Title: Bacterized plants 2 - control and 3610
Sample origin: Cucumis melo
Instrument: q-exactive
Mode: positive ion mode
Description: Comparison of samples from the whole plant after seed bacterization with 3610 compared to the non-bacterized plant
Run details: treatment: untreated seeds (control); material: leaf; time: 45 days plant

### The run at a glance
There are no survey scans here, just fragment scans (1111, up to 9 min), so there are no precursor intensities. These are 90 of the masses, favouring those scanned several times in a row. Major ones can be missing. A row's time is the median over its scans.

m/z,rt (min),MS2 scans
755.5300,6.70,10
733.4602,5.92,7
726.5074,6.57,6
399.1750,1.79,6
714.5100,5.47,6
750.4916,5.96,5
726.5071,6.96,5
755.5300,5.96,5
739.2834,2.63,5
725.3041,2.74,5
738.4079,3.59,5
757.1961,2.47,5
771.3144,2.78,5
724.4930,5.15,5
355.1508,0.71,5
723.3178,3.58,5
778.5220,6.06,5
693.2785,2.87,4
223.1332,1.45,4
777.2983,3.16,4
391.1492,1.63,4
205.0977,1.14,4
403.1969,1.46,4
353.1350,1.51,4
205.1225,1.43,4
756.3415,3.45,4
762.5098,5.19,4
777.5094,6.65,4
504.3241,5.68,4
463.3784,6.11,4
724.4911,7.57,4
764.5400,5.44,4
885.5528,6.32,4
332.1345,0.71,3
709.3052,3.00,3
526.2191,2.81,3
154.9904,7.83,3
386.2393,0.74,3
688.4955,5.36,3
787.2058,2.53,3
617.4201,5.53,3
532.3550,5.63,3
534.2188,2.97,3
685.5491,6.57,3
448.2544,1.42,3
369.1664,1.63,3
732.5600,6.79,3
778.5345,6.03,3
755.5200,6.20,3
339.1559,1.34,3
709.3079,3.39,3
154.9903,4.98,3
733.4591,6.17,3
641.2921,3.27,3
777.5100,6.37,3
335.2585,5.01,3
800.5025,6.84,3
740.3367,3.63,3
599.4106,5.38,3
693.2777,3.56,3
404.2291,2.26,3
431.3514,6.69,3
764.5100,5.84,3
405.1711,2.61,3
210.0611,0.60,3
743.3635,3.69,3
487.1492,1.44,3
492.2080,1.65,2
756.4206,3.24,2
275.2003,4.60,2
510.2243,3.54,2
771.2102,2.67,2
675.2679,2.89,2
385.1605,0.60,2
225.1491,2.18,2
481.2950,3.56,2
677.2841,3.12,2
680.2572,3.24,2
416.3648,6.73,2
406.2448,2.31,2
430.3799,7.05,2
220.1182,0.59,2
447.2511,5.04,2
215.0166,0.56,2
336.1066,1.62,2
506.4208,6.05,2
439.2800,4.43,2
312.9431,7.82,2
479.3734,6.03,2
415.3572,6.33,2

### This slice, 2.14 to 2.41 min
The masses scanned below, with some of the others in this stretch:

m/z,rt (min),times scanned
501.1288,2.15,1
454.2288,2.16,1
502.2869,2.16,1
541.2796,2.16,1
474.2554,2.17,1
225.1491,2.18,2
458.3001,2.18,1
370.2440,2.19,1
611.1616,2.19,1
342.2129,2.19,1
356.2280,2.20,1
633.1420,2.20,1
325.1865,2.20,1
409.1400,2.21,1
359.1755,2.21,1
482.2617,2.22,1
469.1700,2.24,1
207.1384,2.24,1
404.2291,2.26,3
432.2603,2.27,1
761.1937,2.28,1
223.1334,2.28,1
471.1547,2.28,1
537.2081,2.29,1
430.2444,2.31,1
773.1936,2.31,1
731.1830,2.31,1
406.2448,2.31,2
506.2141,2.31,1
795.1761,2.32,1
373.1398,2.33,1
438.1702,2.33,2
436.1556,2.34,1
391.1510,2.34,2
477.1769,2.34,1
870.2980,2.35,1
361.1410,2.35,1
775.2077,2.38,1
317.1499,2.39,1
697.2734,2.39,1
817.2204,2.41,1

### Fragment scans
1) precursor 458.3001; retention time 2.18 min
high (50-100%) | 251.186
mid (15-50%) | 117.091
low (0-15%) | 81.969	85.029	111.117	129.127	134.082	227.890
Low-mass fragments fit 134.082 C5H12NO3+, 129.127 C8H17O+, 117.091 C6H13O2+, 111.117 C8H15+, 85.029 C4H5O2+. No confident formula. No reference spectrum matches.

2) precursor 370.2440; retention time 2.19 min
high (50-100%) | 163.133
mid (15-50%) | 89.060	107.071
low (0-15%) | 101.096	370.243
Low-mass fragments fit 163.133 C8H19O3+, 107.071 C4H11O3+, 101.096 C6H13O+, 89.060 C4H9O2+. Possible markers: 89.060 (polyethylene glycol unit). Ranked ion formulas (unconfirmed): C16H36NO8+, score 0.87. Top candidate: [M+NH4]+ of C16H32O8. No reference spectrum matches.

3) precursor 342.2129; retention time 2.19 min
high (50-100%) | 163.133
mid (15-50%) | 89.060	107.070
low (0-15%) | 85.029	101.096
Likely CCCCOCCOCCOC1OC(CO)C(O)C(O)C1O or a close isomer (C14H28O8, [M+NH4]+).

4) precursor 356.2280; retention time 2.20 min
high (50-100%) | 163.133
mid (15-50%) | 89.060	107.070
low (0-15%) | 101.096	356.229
Best ion formula, uncertain: C15H34NO8+.

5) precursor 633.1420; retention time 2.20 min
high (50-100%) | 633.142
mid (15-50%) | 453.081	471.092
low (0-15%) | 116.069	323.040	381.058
C27H30NaO16+; most likely C27H30O16 as [M+Na]+. No structure assigned. Likely class: Flavonoids.
Chance of each structure for C27H30O16 [M+Na]+: 2''-O-Galactopyranosylorientin, O=c1cc(-c2ccc(O)c(O)c2)oc2c(C3OC(CO)C(O)C(O)C3OC3OC(CO)C(O)C(O)C3O)c(O)cc(O)c12 0.13 | Lutonarin, O=c1cc(-c2ccc(O)c(O)c2)oc2cc(OC3OC(CO)C(O)C(O)C3O)c(C3OC(CO)C(O)C(O)C3O)c(O)c12 0.11 | Meloside L, O=c1cc(-c2ccc(O)c(O)c2)oc2cc(O)c(C3OC(CO)C(O)C(O)C3OC3OC(CO)C(O)C(O)C3O)c(O)c12 0.10 | not listed 0.66

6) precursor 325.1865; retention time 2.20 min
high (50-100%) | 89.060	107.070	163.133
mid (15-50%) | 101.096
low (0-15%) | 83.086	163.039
Elutes with scan 3, and together they fit one molecule, C14H28O8, as [M+NH4]+ there and [M+H]+ here. Losses from the precursor: C6H10O5 to 163.133. Likely CCCCOCCOCCOC1OC(CO)C(O)C(O)C1O or a close isomer (C14H28O8, [M+H]+). Likely class: Organooxygen compounds.

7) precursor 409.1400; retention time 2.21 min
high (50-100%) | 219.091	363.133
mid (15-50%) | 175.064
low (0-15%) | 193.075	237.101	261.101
Likely metal adduct ion.

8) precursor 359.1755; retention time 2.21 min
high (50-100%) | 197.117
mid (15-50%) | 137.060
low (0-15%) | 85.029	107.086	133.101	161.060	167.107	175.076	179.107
Low-mass fragments fit 133.101 C10H13+, 107.086 C8H11+, 85.029 C4H5O2+. Ranked ion formulas (unconfirmed): C15H27N4O4S+, score 0.28. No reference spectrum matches.

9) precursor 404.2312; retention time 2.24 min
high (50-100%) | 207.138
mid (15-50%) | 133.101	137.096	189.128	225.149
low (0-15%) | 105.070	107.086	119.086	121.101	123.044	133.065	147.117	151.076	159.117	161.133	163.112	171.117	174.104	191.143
Low-mass fragments fit 171.117 C13H15+, 161.133 C12H17+, 137.096 C9H13O+, 133.101 C10H13+, 107.086 C8H11+. No confident formula. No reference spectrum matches.

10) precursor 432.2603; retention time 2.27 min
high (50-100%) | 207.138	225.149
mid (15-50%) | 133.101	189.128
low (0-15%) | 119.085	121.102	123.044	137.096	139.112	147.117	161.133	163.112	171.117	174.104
Low-mass fragments fit 171.117 C13H15+, 161.133 C12H17+, 139.112 C9H15O+, 137.096 C9H13O+, 133.101 C10H13+. Ranked ion formulas (unconfirmed): C21H38NO8+, score 0.79. Top candidate: [M+NH4]+ of C21H34O8. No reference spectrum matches.

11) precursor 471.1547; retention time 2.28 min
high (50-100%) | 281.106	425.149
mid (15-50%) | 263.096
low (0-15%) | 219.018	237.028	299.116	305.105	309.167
Losses from the precursor: CH2O2 to 425.149. Ranked ion formulas (unconfirmed): C19H27N4O8S+, score 0.27. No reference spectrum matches.

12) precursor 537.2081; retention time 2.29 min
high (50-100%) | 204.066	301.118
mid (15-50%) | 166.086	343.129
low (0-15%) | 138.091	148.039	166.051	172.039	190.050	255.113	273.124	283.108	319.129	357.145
Losses from the precursor: C6H12O6 to 357.145. C25H33N2O11+; most likely C25H32N2O11 as [M+H]+. No structure assigned.

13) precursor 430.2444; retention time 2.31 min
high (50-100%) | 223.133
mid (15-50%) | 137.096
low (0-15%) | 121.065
Best ion formula, uncertain: C21H36NO8+.

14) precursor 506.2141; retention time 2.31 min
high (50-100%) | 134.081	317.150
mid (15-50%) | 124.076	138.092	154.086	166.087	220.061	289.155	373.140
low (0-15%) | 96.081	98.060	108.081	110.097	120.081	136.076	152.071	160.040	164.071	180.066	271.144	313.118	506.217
Low-mass fragments fit 154.086 C8H12NO2+, 152.071 C8H10NO2+, 138.092 C8H12NO+, 134.081 C5H12NO3+, 124.076 C7H10NO+. Ranked ion formulas (unconfirmed): C24H32N3O9+, score 0.32. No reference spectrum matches.

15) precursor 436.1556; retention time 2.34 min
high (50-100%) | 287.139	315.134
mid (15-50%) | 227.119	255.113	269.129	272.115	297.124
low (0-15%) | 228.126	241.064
Best ion formula, uncertain: C20H26N3O6S+.

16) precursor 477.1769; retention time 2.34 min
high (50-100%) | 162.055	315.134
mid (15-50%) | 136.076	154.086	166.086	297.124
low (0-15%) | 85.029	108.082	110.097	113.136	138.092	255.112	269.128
Low-mass fragments fit 154.086 C8H12NO2+, 138.092 C8H12NO+, 136.076 C8H10NO+, 85.029 C4H5O2+. Possible markers: 136.076 (tyrosine immonium). Ranked ion formulas (unconfirmed): C25H25N4O6+, score 0.14. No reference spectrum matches.

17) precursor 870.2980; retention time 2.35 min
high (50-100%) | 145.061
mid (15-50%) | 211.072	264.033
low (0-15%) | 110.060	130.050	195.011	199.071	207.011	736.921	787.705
Low-mass fragments fit 145.061 C5H9N2O3+, 130.050 C5H8NO3+. No confident formula. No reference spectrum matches.

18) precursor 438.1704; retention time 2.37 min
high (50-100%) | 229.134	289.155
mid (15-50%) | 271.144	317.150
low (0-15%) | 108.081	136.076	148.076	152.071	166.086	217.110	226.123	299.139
Low-mass fragments fit 152.071 C8H10NO2+, 136.076 C8H10NO+. Ranked ion formulas (unconfirmed): C20H28N3O6S+, score 0.62. Top candidate: [M+H]+ of C20H27N3O6S. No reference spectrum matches.

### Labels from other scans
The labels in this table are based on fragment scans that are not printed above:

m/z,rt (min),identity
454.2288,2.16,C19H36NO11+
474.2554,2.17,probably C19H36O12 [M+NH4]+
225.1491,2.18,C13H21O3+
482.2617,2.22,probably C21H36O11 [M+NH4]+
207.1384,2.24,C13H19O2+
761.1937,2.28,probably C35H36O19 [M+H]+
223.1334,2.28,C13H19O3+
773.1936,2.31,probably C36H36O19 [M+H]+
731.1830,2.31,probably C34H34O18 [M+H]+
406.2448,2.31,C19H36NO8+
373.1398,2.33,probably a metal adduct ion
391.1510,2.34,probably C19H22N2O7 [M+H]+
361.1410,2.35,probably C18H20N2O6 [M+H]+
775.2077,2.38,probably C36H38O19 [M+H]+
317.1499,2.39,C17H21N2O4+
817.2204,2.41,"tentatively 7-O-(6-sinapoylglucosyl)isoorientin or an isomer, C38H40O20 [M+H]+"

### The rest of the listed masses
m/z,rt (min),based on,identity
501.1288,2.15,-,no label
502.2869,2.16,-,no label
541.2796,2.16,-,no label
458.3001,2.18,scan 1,no label
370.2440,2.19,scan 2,no label
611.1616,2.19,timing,probably [M+H]+ of the molecule that gives 633.1420 (C27H30O16)
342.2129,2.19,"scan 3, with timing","probably [M+NH4]+ of the molecule that gives 325.1865 (likely CCCCOCCOCCOC1OC(CO)C(O)C(O)C1O or an isomer), usually a lab contaminant"
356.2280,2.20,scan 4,tentatively C15H34NO8+
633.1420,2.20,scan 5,probably C27H30O16 [M+Na]+
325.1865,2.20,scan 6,"likely CCCCOCCOCCOC1OC(CO)C(O)C(O)C1O or an isomer, C14H28O8 [M+H]+, usually a lab contaminant"
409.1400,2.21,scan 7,probably a metal adduct ion
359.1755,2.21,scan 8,no label
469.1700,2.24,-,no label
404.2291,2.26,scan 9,no label
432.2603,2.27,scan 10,no label
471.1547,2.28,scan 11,no label
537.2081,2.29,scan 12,probably C25H32N2O11 [M+H]+
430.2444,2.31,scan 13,tentatively C21H36NO8+
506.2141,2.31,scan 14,no label
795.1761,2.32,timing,probably [M+Na]+ of the molecule that gives 773.1936 (C36H36O19)
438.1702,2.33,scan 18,no label
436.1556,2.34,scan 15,tentatively C20H26N3O6S+
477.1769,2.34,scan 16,no label
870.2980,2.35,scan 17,no label
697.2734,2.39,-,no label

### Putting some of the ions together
- At 2.20 min, 2 masses probably come from one molecule, C27H30O16: 633.1420 [M+Na]+ and 611.1616 [M+H]+.
- At 2.20 min, 2 masses probably come from one molecule, likely CCCCOCCOCCOC1OC(CO)C(O)C(O)C1O or an isomer (C14H28O8), usually a lab contaminant: 325.1865 [M+H]+ and 342.2129 [M+NH4]+.
- At 2.31 min, 2 masses probably come from one molecule, C36H36O19: 773.1936 [M+H]+ and 795.1761 [M+Na]+.